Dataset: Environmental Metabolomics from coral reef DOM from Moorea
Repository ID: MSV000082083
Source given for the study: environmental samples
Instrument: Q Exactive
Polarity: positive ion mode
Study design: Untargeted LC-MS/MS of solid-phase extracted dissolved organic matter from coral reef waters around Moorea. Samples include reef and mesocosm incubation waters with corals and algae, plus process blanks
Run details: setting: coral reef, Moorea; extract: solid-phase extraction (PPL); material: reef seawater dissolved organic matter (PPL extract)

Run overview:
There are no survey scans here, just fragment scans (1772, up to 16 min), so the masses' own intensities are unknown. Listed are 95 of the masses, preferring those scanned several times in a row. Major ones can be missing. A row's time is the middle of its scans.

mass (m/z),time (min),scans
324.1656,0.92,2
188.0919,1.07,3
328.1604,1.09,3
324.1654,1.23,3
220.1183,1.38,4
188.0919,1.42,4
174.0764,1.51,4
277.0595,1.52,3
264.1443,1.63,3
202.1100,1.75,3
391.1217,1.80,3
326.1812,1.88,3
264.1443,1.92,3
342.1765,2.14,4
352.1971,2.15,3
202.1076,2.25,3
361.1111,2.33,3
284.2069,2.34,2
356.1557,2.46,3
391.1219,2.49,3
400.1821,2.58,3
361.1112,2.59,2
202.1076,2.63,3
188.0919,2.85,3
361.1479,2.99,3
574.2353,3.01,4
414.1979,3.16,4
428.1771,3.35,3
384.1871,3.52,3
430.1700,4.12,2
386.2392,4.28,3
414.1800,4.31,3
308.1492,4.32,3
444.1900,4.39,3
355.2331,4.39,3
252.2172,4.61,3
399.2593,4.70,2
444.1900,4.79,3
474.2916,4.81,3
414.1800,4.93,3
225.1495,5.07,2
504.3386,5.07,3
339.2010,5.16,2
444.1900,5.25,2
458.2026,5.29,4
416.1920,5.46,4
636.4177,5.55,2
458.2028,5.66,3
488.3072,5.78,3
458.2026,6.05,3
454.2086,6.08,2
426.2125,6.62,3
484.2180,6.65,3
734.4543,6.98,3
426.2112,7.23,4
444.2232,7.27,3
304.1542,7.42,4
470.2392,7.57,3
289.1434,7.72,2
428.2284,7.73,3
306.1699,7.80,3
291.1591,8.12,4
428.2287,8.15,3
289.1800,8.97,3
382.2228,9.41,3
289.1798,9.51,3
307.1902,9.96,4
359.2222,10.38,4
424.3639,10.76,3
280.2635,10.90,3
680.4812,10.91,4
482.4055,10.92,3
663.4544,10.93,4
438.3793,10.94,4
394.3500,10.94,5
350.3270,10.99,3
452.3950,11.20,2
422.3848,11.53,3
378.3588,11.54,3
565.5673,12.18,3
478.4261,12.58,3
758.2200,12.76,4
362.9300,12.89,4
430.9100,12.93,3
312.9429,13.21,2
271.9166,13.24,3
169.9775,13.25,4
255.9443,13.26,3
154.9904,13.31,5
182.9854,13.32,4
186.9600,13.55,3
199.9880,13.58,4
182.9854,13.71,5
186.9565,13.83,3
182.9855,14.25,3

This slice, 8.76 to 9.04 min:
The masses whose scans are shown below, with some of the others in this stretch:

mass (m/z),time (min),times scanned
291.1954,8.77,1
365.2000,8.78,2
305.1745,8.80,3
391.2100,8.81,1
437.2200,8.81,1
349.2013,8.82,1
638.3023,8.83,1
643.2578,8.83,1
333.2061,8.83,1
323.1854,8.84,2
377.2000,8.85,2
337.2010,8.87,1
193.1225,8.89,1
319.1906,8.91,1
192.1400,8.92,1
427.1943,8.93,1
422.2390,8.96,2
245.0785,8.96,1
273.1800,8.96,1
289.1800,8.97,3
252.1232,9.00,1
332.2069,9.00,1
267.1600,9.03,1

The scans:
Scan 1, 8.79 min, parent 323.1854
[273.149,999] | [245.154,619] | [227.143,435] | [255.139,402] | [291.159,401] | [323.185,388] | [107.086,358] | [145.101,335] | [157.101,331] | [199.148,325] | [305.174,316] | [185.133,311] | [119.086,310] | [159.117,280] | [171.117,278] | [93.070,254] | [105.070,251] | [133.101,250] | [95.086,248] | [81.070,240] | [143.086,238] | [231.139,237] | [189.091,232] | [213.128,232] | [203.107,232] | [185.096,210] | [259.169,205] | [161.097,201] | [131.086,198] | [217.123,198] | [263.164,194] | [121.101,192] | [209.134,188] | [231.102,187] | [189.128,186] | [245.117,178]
Likely formula C18H26O5 ([M+H]+, ion C18H27O5+).
Fragment ions: m/z 323.185 precursor | m/z 305.174 C18H25O4+ (loss of H2O) | m/z 291.159 C17H23O4+ (loss of CH4O) | m/z 273.149 C17H21O3+ | m/z 263.164 C16H23O3+ (loss of C2H4O2) | m/z 259.169 C17H23O2+ (loss of CH2O2 + H2O) | m/z 255.139 C17H19O2+ | m/z 245.154 C16H21O2+ (loss of C2H6O3) | m/z 245.117 C15H17O3+ | m/z 231.139 C15H19O2+ (loss of C3H8O3) | m/z 227.143 C16H19O+ | m/z 217.123 C14H17O2+ (loss of C4H10O3) | m/z 213.128 C15H17O+ | m/z 203.107 C13H15O2+ (loss of C5H12O3) | m/z 199.148 C15H19+ (loss of C3H8O5) | m/z 189.128 C13H17O+ (loss of C5H10O4) | m/z 189.091 C12H13O2+ (loss of C6H14O3) | m/z 185.133 C14H17+ (loss of C4H10O5) | m/z 171.117 C13H15+ (loss of C5H12O5) | m/z 161.097 C11H13O+ (loss of C7H14O4) | m/z 159.117 C12H15+ (loss of C6H12O5) | m/z 157.101 C12H13+ (loss of C6H14O5) | m/z 145.101 C11H13+ (loss of C7H14O5) | m/z 143.086 C11H11+ (loss of C7H16O5) | m/z 133.101 C10H13+ (loss of C8H14O5) | m/z 131.086 C10H11+ (loss of C8H16O5) | m/z 121.101 C9H13+ | m/z 119.086 C9H11+ | m/z 107.086 C8H11+ | m/z 105.070 C8H9+ | m/z 95.086 C7H11+ | m/z 93.070 C7H9+ | m/z 81.070 C6H9+

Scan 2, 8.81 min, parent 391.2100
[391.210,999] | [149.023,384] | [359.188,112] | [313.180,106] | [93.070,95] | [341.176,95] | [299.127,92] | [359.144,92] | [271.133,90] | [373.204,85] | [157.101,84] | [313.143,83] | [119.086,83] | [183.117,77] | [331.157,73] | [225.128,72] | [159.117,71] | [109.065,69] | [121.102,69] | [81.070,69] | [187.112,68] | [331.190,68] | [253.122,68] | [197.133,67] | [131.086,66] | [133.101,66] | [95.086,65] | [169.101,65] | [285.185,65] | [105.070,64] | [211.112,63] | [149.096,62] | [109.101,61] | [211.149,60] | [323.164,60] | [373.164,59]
Tentative composition C20H32NaO6+.
Fragment ions: m/z 391.210 precursor | m/z 331.190 C20H27O4+ | m/z 313.180 C20H25O3+ | m/z 285.185 C19H25O2+ | m/z 271.133 C17H19O3+ | m/z 253.122 C17H17O2+ | m/z 211.149 C16H19+ | m/z 211.112 C15H15O+ | m/z 197.133 C15H17+ | m/z 187.112 C13H15O+ | m/z 183.117 C14H15+ | m/z 169.101 C13H13+ | m/z 159.117 C12H15+ | m/z 157.101 C12H13+ | m/z 149.096 C10H13O+ | m/z 149.023 C8H5O3+ | m/z 133.101 C10H13+ | m/z 131.086 C10H11+ | m/z 121.102 C9H13+ | m/z 119.086 C9H11+ | m/z 109.101 C8H13+ | m/z 109.065 C7H9O+ | m/z 105.070 C8H9+ | m/z 95.086 C7H11+ | m/z 93.070 C7H9+ | m/z 81.070 C6H9+

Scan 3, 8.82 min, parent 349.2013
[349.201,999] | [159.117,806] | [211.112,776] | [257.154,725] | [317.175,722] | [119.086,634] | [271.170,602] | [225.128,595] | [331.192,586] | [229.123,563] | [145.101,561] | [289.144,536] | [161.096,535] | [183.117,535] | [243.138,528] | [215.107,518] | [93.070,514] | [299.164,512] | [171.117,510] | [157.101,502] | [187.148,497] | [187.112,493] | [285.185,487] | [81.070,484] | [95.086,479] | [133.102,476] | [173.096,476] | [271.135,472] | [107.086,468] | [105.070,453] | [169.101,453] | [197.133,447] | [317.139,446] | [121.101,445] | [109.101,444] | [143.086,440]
Composition C20H29O5+; not identified further.
Fragment ions: m/z 349.201 precursor | m/z 331.192 C20H27O4+ (loss of H2O) | m/z 317.175 C19H25O4+ (loss of CH4O) | m/z 299.164 C19H23O3+ | m/z 289.144 C17H21O4+ (loss of C3H8O) | m/z 285.185 C19H25O2+ (loss of CH2O2 + H2O) | m/z 271.170 C18H23O2+ (loss of C2H6O3) | m/z 257.154 C17H21O2+ (loss of C3H8O3) | m/z 243.138 C16H19O2+ (loss of C4H10O3) | m/z 229.123 C15H17O2+ (loss of C5H12O3) | m/z 215.107 C14H15O2+ (loss of C6H14O3) | m/z 197.133 C15H17+ (loss of C5H12O5) | m/z 187.148 C14H19+ (loss of C6H10O5) | m/z 187.112 C13H15O+ (loss of C7H14O4) | m/z 183.117 C14H15+ (loss of C6H14O5) | m/z 173.096 C12H13O+ (loss of C8H16O4) | m/z 171.117 C13H15+ (loss of C7H14O5) | m/z 169.101 C13H13+ (loss of C7H16O5) | m/z 161.096 C11H13O+ (loss of C9H16O4) | m/z 159.117 C12H15+ (loss of C8H14O5) | m/z 157.101 C12H13+ (loss of C8H16O5) | m/z 145.101 C11H13+ | m/z 143.086 C11H11+ | m/z 133.102 C10H13+ | m/z 121.101 C9H13+ | m/z 119.086 C9H11+ | m/z 109.101 C8H13+ | m/z 107.086 C8H11+ | m/z 105.070 C8H9+ | m/z 95.086 C7H11+ | m/z 93.070 C7H9+ | m/z 81.070 C6H9+

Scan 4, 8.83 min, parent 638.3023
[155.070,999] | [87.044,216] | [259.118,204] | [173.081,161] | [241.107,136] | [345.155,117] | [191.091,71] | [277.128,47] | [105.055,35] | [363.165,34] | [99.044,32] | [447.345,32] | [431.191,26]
[M+NH4]+ of C28H44O15, probably CC(O)CC(=O)OC(C)CC(=O)OC(C)CC(=O)OC(C)CC(=O)OC(C)CC(=O)OC(C)CC(=O)OC(C)CC(=O)O. Class: Carboxylic acids and derivatives.
Chance of each structure for C28H44O15 [M+NH4]+: CC(O)CC(=O)OC(C)CC(=O)OC(C)CC(=O)OC(C)CC(=O)OC(C)CC(=O)OC(C)CC(=O)OC(C)CC(=O)O (0.75) | other (0.25)
Fragment ions: m/z 345.155 C16H25O8+ | m/z 277.128 C12H21O7+ | m/z 259.118 C12H19O6+ | m/z 241.107 C12H17O5+ | m/z 191.091 C8H15O5+ | m/z 173.081 C8H13O4+ | m/z 155.070 C8H11O3+ | m/z 87.044 C4H7O2+

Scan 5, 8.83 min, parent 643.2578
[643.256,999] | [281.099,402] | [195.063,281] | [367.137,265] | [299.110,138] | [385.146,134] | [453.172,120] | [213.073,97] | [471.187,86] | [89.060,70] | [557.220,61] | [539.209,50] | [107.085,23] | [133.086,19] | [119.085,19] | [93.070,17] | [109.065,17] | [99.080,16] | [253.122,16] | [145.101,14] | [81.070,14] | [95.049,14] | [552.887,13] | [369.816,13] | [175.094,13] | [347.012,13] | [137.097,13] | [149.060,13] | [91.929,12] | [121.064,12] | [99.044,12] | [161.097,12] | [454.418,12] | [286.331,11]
Appears at about the same time as scan 4, and the two masses fit one molecule, C28H44O15, as [M+NH4]+ there and [M+Na]+ here. [M+Na]+ of C28H44O15, probably CC(O)CC(=O)OC(C)CC(=O)OC(C)CC(=O)OC(C)CC(=O)OC(C)CC(=O)OC(C)CC(=O)OC(C)CC(=O)O. Class: Carboxylic acids and derivatives.
Chance of each structure for C28H44O15 [M+Na]+: CC(O)CC(=O)OC(C)CC(=O)OC(C)CC(=O)OC(C)CC(=O)OC(C)CC(=O)OC(C)CC(=O)OC(C)CC(=O)O (0.78) | other (0.22)
Fragment ions: m/z 643.256 precursor | m/z 557.220 C24H38NaO13+ (loss of C4H6O2) | m/z 539.209 C24H36NaO12+ (loss of C4H8O3) | m/z 471.187 C22H31O11+ (loss of C6H13NaO4) | m/z 453.172 C20H30NaO10+ (loss of C8H14O5) | m/z 385.146 C16H26NaO9+ | m/z 367.137 C16H24NaO8+ | m/z 299.110 C12H20NaO7+ | m/z 281.099 C12H18NaO6+ | m/z 213.073 C8H14NaO5+ | m/z 195.063 C8H12NaO4+ | m/z 133.086 C6H13O3+ | m/z 119.085 C9H11+ | m/z 109.065 C7H9O+ | m/z 107.085 C8H11+ | m/z 93.070 C7H9+ | m/z 89.060 C4H9O2+

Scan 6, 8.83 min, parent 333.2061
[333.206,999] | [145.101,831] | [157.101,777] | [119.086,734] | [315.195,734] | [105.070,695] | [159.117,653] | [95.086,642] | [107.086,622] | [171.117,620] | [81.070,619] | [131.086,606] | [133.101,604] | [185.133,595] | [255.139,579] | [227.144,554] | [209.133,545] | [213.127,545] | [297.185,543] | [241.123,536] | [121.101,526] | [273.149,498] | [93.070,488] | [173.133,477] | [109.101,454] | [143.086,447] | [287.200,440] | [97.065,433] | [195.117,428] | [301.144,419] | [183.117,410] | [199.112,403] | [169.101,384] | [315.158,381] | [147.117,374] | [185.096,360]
Composition C20H29O4+; not identified further.
Fragment ions: m/z 333.206 precursor | m/z 315.195 C20H27O3+ (loss of H2O) | m/z 297.185 C20H25O2+ (loss of 2 H2O) | m/z 287.200 C19H27O2+ (loss of CH2O2) | m/z 273.149 C17H21O3+ (loss of C3H8O) | m/z 255.139 C17H19O2+ | m/z 227.144 C16H19O+ (loss of C4H10O3) | m/z 213.127 C15H17O+ (loss of C5H12O3) | m/z 199.112 C14H15O+ (loss of C6H14O3) | m/z 185.133 C14H17+ (loss of C6H12O4) | m/z 185.096 C13H13O+ (loss of C7H16O3) | m/z 183.117 C14H15+ (loss of C6H14O4) | m/z 173.133 C13H17+ (loss of C7H12O4) | m/z 171.117 C13H15+ (loss of C7H14O4) | m/z 169.101 C13H13+ (loss of C7H16O4) | m/z 159.117 C12H15+ (loss of C8H14O4) | m/z 157.101 C12H13+ (loss of C8H16O4) | m/z 147.117 C11H15+ (loss of C9H14O4) | m/z 145.101 C11H13+ (loss of C9H16O4) | m/z 143.086 C11H11+ (loss of C9H18O4) | m/z 133.101 C10H13+ | m/z 131.086 C10H11+ | m/z 121.101 C9H13+ | m/z 119.086 C9H11+ | m/z 109.101 C8H13+ | m/z 107.086 C8H11+ | m/z 105.070 C8H9+ | m/z 97.065 C6H9O+ | m/z 95.086 C7H11+ | m/z 93.070 C7H9+ | m/z 81.070 C6H9+

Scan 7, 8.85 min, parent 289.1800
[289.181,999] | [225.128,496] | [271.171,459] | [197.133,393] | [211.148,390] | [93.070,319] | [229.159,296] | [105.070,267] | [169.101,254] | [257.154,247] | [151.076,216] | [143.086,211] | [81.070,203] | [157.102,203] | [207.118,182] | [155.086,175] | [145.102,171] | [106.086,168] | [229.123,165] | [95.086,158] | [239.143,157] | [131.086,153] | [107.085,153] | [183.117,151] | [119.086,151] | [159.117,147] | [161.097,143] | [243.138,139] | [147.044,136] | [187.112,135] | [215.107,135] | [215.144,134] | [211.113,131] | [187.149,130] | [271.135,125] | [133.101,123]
Composition C18H25O3+; not identified further.
Fragment ions: m/z 289.181 precursor | m/z 257.154 C17H21O2+ (loss of CH4O) | m/z 243.138 C16H19O2+ (loss of C2H6O) | m/z 239.143 C17H19O+ | m/z 229.159 C16H21O+ (loss of C2H4O2) | m/z 229.123 C15H17O2+ (loss of C3H8O) | m/z 225.128 C16H17O+ | m/z 215.144 C15H19O+ (loss of C3H6O2) | m/z 215.107 C14H15O2+ (loss of C4H10O) | m/z 211.148 C16H19+ (loss of C2H6O3) | m/z 211.113 C15H15O+ | m/z 197.133 C15H17+ (loss of C3H8O3) | m/z 187.149 C14H19+ (loss of C4H6O3) | m/z 187.112 C13H15O+ (loss of C5H10O2) | m/z 183.117 C14H15+ (loss of C4H10O3) | m/z 169.101 C13H13+ (loss of C5H12O3) | m/z 161.097 C11H13O+ (loss of C7H12O2) | m/z 159.117 C12H15+ (loss of C6H10O3) | m/z 157.102 C12H13+ (loss of C6H12O3) | m/z 155.086 C12H11+ (loss of C6H14O3) | m/z 151.076 C9H11O2+ (loss of C9H14O) | m/z 147.044 C9H7O2+ (loss of C9H18O) | m/z 145.102 C11H13+ (loss of C7H12O3) | m/z 143.086 C11H11+ (loss of C7H14O3) | m/z 133.101 C10H13+ (loss of C8H12O3) | m/z 131.086 C10H11+ (loss of C8H14O3) | m/z 119.086 C9H11+ (loss of C9H14O3) | m/z 107.085 C8H11+ (loss of C10H14O3) | m/z 105.070 C8H9+ (loss of C10H16O3) | m/z 95.086 C7H11+ (loss of C11H14O3) | m/z 93.070 C7H9+ (loss of C11H16O3) | m/z 81.070 C6H9+

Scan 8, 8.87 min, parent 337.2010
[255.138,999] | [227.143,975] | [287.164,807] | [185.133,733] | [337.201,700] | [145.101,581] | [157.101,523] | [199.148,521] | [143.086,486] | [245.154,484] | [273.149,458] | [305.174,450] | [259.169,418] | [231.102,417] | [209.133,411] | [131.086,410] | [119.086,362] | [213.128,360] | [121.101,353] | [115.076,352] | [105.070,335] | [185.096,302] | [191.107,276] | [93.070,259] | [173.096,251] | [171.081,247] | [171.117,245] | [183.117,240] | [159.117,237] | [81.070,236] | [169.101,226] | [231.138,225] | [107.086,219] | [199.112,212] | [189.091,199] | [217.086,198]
Likely formula C19H28O5 ([M+H]+, ion C19H29O5+).
Fragment ions: m/z 337.201 precursor | m/z 305.174 C18H25O4+ (loss of CH4O) | m/z 287.164 C18H23O3+ | m/z 273.149 C17H21O3+ | m/z 259.169 C17H23O2+ (loss of C2H6O3) | m/z 255.138 C17H19O2+ | m/z 245.154 C16H21O2+ (loss of C3H8O3) | m/z 231.138 C15H19O2+ (loss of C4H10O3) | m/z 227.143 C16H19O+ | m/z 209.133 C16H17+ | m/z 199.148 C15H19+ (loss of C4H10O5) | m/z 191.107 C12H15O2+ (loss of C7H14O3) | m/z 189.091 C12H13O2+ (loss of C7H16O3) | m/z 185.133 C14H17+ (loss of C5H12O5) | m/z 185.096 C13H13O+ | m/z 183.117 C14H15+ | m/z 173.096 C12H13O+ (loss of C7H16O4) | m/z 171.117 C13H15+ (loss of C6H14O5) | m/z 171.081 C12H11O+ | m/z 169.101 C13H13+ | m/z 159.117 C12H15+ (loss of C7H14O5) | m/z 157.101 C12H13+ (loss of C7H16O5) | m/z 145.101 C11H13+ (loss of C8H16O5) | m/z 143.086 C11H11+ (loss of C8H18O5) | m/z 131.086 C10H11+ | m/z 121.101 C9H13+ | m/z 119.086 C9H11+ | m/z 115.076 C6H11O2+ | m/z 107.086 C8H11+ | m/z 105.070 C8H9+ | m/z 93.070 C7H9+ | m/z 81.070 C6H9+

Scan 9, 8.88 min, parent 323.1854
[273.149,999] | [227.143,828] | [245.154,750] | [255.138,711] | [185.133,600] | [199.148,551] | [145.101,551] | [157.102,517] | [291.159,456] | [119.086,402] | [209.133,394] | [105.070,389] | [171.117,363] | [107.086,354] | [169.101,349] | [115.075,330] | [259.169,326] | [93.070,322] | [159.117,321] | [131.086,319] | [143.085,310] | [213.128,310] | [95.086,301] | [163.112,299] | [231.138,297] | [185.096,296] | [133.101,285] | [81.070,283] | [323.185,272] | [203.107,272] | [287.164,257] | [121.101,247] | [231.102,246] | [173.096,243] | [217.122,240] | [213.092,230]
Likely formula C18H26O5 ([M+H]+, ion C18H27O5+).
Fragment ions: m/z 323.185 precursor | m/z 291.159 C17H23O4+ (loss of CH4O) | m/z 287.164 C18H23O3+ (loss of 2 H2O) | m/z 273.149 C17H21O3+ | m/z 259.169 C17H23O2+ (loss of CH2O2 + H2O) | m/z 255.138 C17H19O2+ | m/z 245.154 C16H21O2+ (loss of C2H6O3) | m/z 231.138 C15H19O2+ (loss of C3H8O3) | m/z 227.143 C16H19O+ | m/z 217.122 C14H17O2+ (loss of C4H10O3) | m/z 213.128 C15H17O+ | m/z 209.133 C16H17+ | m/z 203.107 C13H15O2+ (loss of C5H12O3) | m/z 199.148 C15H19+ (loss of C3H8O5) | m/z 185.133 C14H17+ (loss of C4H10O5) | m/z 173.096 C12H13O+ (loss of C6H14O4) | m/z 171.117 C13H15+ (loss of C5H12O5) | m/z 169.101 C13H13+ | m/z 163.112 C11H15O+ (loss of C7H12O4) | m/z 159.117 C12H15+ (loss of C6H12O5) | m/z 157.102 C12H13+ (loss of C6H14O5) | m/z 145.101 C11H13+ (loss of C7H14O5) | m/z 143.085 C11H11+ (loss of C7H16O5) | m/z 133.101 C10H13+ (loss of C8H14O5) | m/z 131.086 C10H11+ (loss of C8H16O5) | m/z 121.101 C9H13+ | m/z 119.086 C9H11+ | m/z 115.075 C6H11O2+ | m/z 107.086 C8H11+ | m/z 105.070 C8H9+ | m/z 95.086 C7H11+ | m/z 93.070 C7H9+ | m/z 81.070 C6H9+

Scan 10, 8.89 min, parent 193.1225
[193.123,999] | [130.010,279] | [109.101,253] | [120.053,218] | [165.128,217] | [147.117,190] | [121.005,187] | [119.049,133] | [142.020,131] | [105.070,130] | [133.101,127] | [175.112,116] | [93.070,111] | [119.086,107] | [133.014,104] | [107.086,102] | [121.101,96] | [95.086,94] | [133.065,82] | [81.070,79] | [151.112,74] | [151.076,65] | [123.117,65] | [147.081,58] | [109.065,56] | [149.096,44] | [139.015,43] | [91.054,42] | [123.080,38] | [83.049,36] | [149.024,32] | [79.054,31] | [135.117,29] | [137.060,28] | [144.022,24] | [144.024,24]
Composition C12H17O2+; not identified further.
Fragment ions: m/z 193.123 precursor | m/z 175.112 C12H15O+ (loss of H2O) | m/z 165.128 C11H17O+ (loss of CO) | m/z 151.112 C10H15O+ (loss of C2H2O) | m/z 151.076 C9H11O2+ (loss of C3H6) | m/z 149.096 C10H13O+ (loss of C2H4O) | m/z 147.117 C11H15+ (loss of CH2O2) | m/z 147.081 C10H11O+ (loss of C2H6O) | m/z 137.060 C8H9O2+ (loss of C4H8) | m/z 135.117 C10H15+ (loss of C2H2O2) | m/z 133.101 C10H13+ (loss of C2H4O2) | m/z 133.065 C9H9O+ (loss of C3H8O) | m/z 123.117 C9H15+ (loss of C3H2O2) | m/z 123.080 C8H11O+ (loss of C4H6O) | m/z 121.101 C9H13+ (loss of C3H4O2) | m/z 119.086 C9H11+ (loss of C3H6O2) | m/z 119.049 C8H7O+ (loss of C4H10O) | m/z 109.101 C8H13+ (loss of C4H4O2) | m/z 109.065 C7H9O+ (loss of C5H8O) | m/z 107.086 C8H11+ (loss of C4H6O2) | m/z 105.070 C8H9+ (loss of C4H8O2) | m/z 95.086 C7H11+ (loss of C5H6O2) | m/z 93.070 C7H9+ (loss of C5H8O2) | m/z 91.054 C7H7+ (loss of C5H10O2) | m/z 83.049 C5H7O+ (loss of C7H10O) | m/z 81.070 C6H9+ (loss of C6H8O2) | m/z 79.054 C6H7+ (loss of C6H10O2)

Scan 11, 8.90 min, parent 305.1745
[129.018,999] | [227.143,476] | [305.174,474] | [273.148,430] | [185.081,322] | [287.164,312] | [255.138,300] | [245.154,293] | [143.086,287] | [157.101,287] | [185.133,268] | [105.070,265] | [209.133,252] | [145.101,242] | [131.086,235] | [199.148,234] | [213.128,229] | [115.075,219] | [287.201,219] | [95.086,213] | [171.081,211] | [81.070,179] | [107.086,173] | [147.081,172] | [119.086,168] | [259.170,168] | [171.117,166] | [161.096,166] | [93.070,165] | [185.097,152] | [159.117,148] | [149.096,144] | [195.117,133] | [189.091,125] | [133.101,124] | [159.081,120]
Tentative composition C18H25O4+. This scan alone may not settle the call.
Fragment ions: m/z 305.174 precursor | m/z 287.164 C18H23O3+ (loss of H2O) | m/z 273.148 C17H21O3+ (loss of CH4O) | m/z 259.170 C17H23O2+ (loss of CH2O2) | m/z 255.138 C17H19O2+ | m/z 245.154 C16H21O2+ (loss of C2H4O2) | m/z 227.143 C16H19O+ (loss of C2H6O3) | m/z 213.128 C15H17O+ (loss of C3H8O3) | m/z 209.133 C16H17+ | m/z 199.148 C15H19+ (loss of C3H6O4) | m/z 195.117 C15H15+ | m/z 189.091 C12H13O2+ (loss of C6H12O2) | m/z 185.133 C14H17+ (loss of C4H8O4) | m/z 185.097 C13H13O+ (loss of C5H12O3) | m/z 185.081 C9H13O4+ (loss of C9H12) | m/z 171.117 C13H15+ (loss of C5H10O4) | m/z 171.081 C12H11O+ (loss of C6H14O3) | m/z 161.096 C11H13O+ (loss of C7H12O3) | m/z 159.117 C12H15+ (loss of C6H10O4) | m/z 159.081 C11H11O+ (loss of C7H14O3) | m/z 157.101 C12H13+ (loss of C6H12O4) | m/z 149.096 C10H13O+ (loss of C8H12O3) | m/z 147.081 C10H11O+ (loss of C8H14O3) | m/z 145.101 C11H13+ (loss of C7H12O4) | m/z 143.086 C11H11+ (loss of C7H14O4) | m/z 133.101 C10H13+ (loss of C8H12O4) | m/z 131.086 C10H11+ (loss of C8H14O4) | m/z 129.018 C5H5O4+ (loss of C13H20) | m/z 119.086 C9H11+ (loss of C9H14O4) | m/z 115.075 C6H11O2+ (loss of C12H14O2) | m/z 107.086 C8H11+ (loss of C10H14O4) | m/z 105.070 C8H9+ | m/z 95.086 C7H11+ | m/z 93.070 C7H9+ | m/z 81.070 C6H9+

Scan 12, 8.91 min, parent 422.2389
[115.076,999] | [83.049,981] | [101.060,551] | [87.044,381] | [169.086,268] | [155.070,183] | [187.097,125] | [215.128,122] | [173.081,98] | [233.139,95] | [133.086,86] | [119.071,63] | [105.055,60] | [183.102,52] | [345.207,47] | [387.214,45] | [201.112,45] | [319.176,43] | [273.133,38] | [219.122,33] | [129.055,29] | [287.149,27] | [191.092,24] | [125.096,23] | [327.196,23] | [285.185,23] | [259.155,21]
Likely formula C19H32O9 ([M+NH4]+, ion C19H36NO9+). This scan alone may not settle the call.
Fragment ions: m/z 319.176 C15H27O7+ (loss of C4H9NO2) | m/z 233.139 C11H21O5+ (loss of C8H15NO4) | m/z 215.128 C11H19O4+ | m/z 201.112 C10H17O4+ | m/z 187.097 C9H15O4+ | m/z 183.102 C10H15O3+ | m/z 173.081 C8H13O4+ | m/z 169.086 C9H13O3+ | m/z 155.070 C8H11O3+ | m/z 133.086 C6H13O3+ | m/z 119.071 C5H11O3+ | m/z 115.076 C6H11O2+ | m/z 105.055 C4H9O3+ | m/z 101.060 C5H9O2+ | m/z 87.044 C4H7O2+ | m/z 83.049 C5H7O+

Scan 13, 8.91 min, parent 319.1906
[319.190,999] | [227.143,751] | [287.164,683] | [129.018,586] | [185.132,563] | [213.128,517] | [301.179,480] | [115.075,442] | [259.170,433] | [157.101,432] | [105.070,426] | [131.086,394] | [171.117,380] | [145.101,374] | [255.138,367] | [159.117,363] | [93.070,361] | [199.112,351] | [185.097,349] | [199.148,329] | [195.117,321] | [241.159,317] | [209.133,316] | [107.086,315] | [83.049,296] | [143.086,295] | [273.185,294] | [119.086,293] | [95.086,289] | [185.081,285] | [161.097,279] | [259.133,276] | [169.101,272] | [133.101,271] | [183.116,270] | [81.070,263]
Appears at about the same time as scan 8, and the two masses fit one molecule, C19H28O5, as [M+H]+ there and [M+H-H2O]+ here. The ion is then C19H27O4+.
Fragment ions: m/z 319.190 precursor | m/z 301.179 C19H25O3+ (loss of H2O) | m/z 287.164 C18H23O3+ (loss of CH4O) | m/z 273.185 C18H25O2+ (loss of CH2O2) | m/z 259.170 C17H23O2+ (loss of C2H4O2) | m/z 259.133 C16H19O3+ (loss of C3H8O) | m/z 255.138 C17H19O2+ | m/z 241.159 C17H21O+ (loss of C2H6O3) | m/z 227.143 C16H19O+ (loss of C3H8O3) | m/z 213.128 C15H17O+ (loss of C4H10O3) | m/z 209.133 C16H17+ | m/z 199.148 C15H19+ (loss of C4H8O4) | m/z 199.112 C14H15O+ (loss of C5H12O3) | m/z 185.132 C14H17+ (loss of C5H10O4) | m/z 185.097 C13H13O+ (loss of C6H14O3) | m/z 185.081 C9H13O4+ (loss of C10H14) | m/z 171.117 C13H15+ (loss of C6H12O4) | m/z 169.101 C13H13+ (loss of C6H14O4) | m/z 161.097 C11H13O+ (loss of C8H14O3) | m/z 159.117 C12H15+ (loss of C7H12O4) | m/z 157.101 C12H13+ (loss of C7H14O4) | m/z 145.101 C11H13+ (loss of C8H14O4) | m/z 143.086 C11H11+ (loss of C8H16O4) | m/z 133.101 C10H13+ (loss of C9H14O4) | m/z 131.086 C10H11+ (loss of C9H16O4) | m/z 129.018 C5H5O4+ (loss of C14H22) | m/z 119.086 C9H11+ | m/z 115.075 C6H11O2+ | m/z 107.086 C8H11+ | m/z 105.070 C8H9+ | m/z 95.086 C7H11+ | m/z 93.070 C7H9+ | m/z 83.049 C5H7O+ | m/z 81.070 C6H9+

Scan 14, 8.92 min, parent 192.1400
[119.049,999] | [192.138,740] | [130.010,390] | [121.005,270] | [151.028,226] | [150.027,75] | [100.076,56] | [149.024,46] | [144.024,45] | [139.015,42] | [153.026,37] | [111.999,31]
Composition C12H18NO+; not identified further. Class: Benzene and substituted derivatives.
Fragment ions: m/z 192.138 precursor | m/z 119.049 C8H7O+ (loss of C4H11N) | m/z 100.076 C5H10NO+ (loss of C7H8)

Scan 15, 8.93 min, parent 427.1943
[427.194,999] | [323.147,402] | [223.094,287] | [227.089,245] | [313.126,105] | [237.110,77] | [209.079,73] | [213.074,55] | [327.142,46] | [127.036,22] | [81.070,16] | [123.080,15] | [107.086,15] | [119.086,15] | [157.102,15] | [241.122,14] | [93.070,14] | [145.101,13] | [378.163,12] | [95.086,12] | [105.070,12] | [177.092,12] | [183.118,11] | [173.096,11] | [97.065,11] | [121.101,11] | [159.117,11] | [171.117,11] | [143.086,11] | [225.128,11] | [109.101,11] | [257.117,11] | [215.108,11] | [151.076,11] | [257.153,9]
Elutes with scan 12, and the two masses fit one molecule, C19H32O9, as [M+NH4]+ there and [M+Na]+ here. That would make the ion C19H32NaO9+.
Fragment ions: m/z 427.194 precursor | m/z 327.142 C14H24NaO7+ (loss of C5H8O2) | m/z 323.147 C15H24NaO6+ (loss of C4H8O3) | m/z 313.126 C13H22NaO7+ (loss of C6H10O2) | m/z 237.110 C11H18NaO4+ (loss of C8H14O5) | m/z 227.089 C9H16NaO5+ | m/z 223.094 C10H16NaO4+ | m/z 213.074 C8H14NaO5+ | m/z 209.079 C9H14NaO4+ | m/z 127.036 C4H8NaO3+

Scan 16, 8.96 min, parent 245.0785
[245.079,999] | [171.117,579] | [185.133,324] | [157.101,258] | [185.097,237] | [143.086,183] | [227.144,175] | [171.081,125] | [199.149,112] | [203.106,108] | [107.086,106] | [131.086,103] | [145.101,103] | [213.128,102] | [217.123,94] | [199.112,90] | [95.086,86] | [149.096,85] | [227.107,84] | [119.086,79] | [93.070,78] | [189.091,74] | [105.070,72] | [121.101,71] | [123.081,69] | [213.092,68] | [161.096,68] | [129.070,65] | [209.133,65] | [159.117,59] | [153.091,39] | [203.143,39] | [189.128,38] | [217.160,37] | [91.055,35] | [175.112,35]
Tentative composition C12H14NaO4+.

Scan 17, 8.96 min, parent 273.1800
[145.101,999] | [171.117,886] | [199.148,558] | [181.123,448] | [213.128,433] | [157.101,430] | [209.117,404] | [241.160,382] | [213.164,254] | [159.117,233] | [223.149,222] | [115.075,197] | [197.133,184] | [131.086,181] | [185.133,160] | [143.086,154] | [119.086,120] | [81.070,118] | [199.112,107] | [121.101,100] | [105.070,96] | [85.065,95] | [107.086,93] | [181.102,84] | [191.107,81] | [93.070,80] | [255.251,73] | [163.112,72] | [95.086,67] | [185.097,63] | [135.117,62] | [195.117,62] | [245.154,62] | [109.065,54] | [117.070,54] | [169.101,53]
By mass alone: 135.117 C10H15+, 121.101 C9H13+, 115.075 C6H11O2+, 109.065 C7H9O+, 107.086 C8H11+, 95.086 C7H11+, 93.070 C7H9+, 85.065 C5H9O+, 81.070 C6H9+.

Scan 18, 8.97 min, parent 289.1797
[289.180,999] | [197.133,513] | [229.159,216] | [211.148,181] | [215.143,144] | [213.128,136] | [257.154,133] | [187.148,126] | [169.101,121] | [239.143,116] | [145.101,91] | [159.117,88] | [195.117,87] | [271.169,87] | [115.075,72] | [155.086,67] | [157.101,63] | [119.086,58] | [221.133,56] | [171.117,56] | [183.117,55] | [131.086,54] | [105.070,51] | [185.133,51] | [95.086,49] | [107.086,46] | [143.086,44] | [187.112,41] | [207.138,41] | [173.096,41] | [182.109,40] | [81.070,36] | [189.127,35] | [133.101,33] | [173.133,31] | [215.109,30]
Composition C18H25O3+; not identified further.
Fragment ions: m/z 289.180 precursor | m/z 271.169 C18H23O2+ (loss of H2O) | m/z 257.154 C17H21O2+ (loss of CH4O) | m/z 239.143 C17H19O+ | m/z 229.159 C16H21O+ (loss of C2H4O2) | m/z 221.133 C17H17+ | m/z 215.143 C15H19O+ (loss of C3H6O2) | m/z 213.128 C15H17O+ (loss of C3H8O2) | m/z 211.148 C16H19+ (loss of C2H6O3) | m/z 207.138 C13H19O2+ (loss of C5H6O) | m/z 197.133 C15H17+ (loss of C3H8O3) | m/z 195.117 C15H15+ | m/z 189.127 C13H17O+ (loss of C5H8O2) | m/z 187.148 C14H19+ (loss of C4H6O3) | m/z 187.112 C13H15O+ (loss of C5H10O2) | m/z 185.133 C14H17+ (loss of C4H8O3) | m/z 183.117 C14H15+ (loss of C4H10O3) | m/z 173.133 C13H17+ (loss of C5H8O3) | m/z 173.096 C12H13O+ (loss of C6H12O2) | m/z 171.117 C13H15+ (loss of C5H10O3) | m/z 169.101 C13H13+ (loss of C5H12O3) | m/z 159.117 C12H15+ (loss of C6H10O3) | m/z 157.101 C12H13+ (loss of C6H12O3) | m/z 155.086 C12H11+ (loss of C6H14O3) | m/z 145.101 C11H13+ (loss of C7H12O3) | m/z 143.086 C11H11+ (loss of C7H14O3) | m/z 133.101 C10H13+ (loss of C8H12O3) | m/z 131.086 C10H11+ (loss of C8H14O3) | m/z 119.086 C9H11+ (loss of C9H14O3) | m/z 115.075 C6H11O2+ (loss of C12H14O) | m/z 107.086 C8H11+ (loss of C10H14O3) | m/z 105.070 C8H9+ (loss of C10H16O3) | m/z 95.086 C7H11+ (loss of C11H14O3) | m/z 81.070 C6H9+

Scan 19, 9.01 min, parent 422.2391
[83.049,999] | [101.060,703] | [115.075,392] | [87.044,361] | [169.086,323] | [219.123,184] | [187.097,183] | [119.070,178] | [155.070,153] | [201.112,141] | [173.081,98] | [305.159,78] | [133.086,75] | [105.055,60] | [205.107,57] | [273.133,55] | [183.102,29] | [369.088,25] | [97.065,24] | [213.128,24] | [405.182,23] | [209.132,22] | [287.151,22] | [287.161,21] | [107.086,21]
Likely formula C19H32O9 ([M+NH4]+, ion C19H36NO9+).
Fragment ions: m/z 305.159 C14H25O7+ (loss of C5H11NO2) | m/z 273.133 C13H21O6+ (loss of C6H15NO3) | m/z 219.123 C10H19O5+ | m/z 205.107 C9H17O5+ | m/z 201.112 C10H17O4+ | m/z 187.097 C9H15O4+ | m/z 173.081 C8H13O4+ | m/z 169.086 C9H13O3+ | m/z 155.070 C8H11O3+ | m/z 133.086 C6H13O3+ | m/z 119.070 C5H11O3+ | m/z 115.075 C6H11O2+ | m/z 105.055 C4H9O3+ | m/z 101.060 C5H9O2+ | m/z 87.044 C4H7O2+ | m/z 83.049 C5H7O+

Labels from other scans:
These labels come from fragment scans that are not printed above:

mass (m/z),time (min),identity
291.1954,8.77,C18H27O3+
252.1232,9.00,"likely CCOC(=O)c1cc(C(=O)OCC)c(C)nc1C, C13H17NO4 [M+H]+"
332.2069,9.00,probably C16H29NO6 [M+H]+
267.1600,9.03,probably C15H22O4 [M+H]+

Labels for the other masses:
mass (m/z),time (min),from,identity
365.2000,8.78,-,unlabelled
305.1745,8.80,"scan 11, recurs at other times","tentatively C18H25O4+ (perhaps background, or a peak's tail)"
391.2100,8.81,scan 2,tentatively C20H32NaO6+
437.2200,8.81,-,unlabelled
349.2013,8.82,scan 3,C20H29O5+
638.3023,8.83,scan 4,"likely CC(O)CC(=O)OC(C)CC(=O)OC(C)CC(=O)OC(C)CC(=O)OC(C)CC(=O)OC(C)CC(=O)OC(C)CC(=O)O, C28H44O15 [M+NH4]+, usually a lab contaminant"
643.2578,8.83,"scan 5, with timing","probably [M+Na]+ of the molecule that gives 638.3023 (C28H44O15), usually a lab contaminant"
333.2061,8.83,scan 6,C20H29O4+
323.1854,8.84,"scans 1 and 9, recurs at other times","probably C18H26O5 [M+H]+ (perhaps background, or a peak's tail)"
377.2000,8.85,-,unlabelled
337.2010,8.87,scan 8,probably C19H28O5 [M+H]+
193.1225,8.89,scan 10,C12H17O2+
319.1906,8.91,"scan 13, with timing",probably [M+H-H2O]+ of the molecule that gives 337.2010 (C19H28O5)
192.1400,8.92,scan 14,C12H18NO+
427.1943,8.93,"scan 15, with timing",probably [M+Na]+ of the molecule that gives 422.2390 (C19H32O9)
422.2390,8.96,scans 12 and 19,probably C19H32O9 [M+NH4]+
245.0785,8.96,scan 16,tentatively C12H14NaO4+
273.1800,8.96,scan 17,unlabelled
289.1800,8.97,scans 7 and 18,C18H25O3+

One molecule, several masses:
- At 8.83 min, 2 masses probably come from one molecule, likely CC(O)CC(=O)OC(C)CC(=O)OC(C)CC(=O)OC(C)CC(=O)OC(C)CC(=O)OC(C)CC(=O)OC(C)CC(=O)O (C28H44O15), usually a lab contaminant: 638.3023 [M+NH4]+ and 643.2578 [M+Na]+.
- At 8.87 min, 2 masses probably come from one molecule, C19H28O5: 337.2010 [M+H]+ and 319.1906 [M+H-H2O]+.
- At 8.96 min, 2 masses probably come from one molecule, C19H32O9: 422.2390 [M+NH4]+ and 427.1943 [M+Na]+.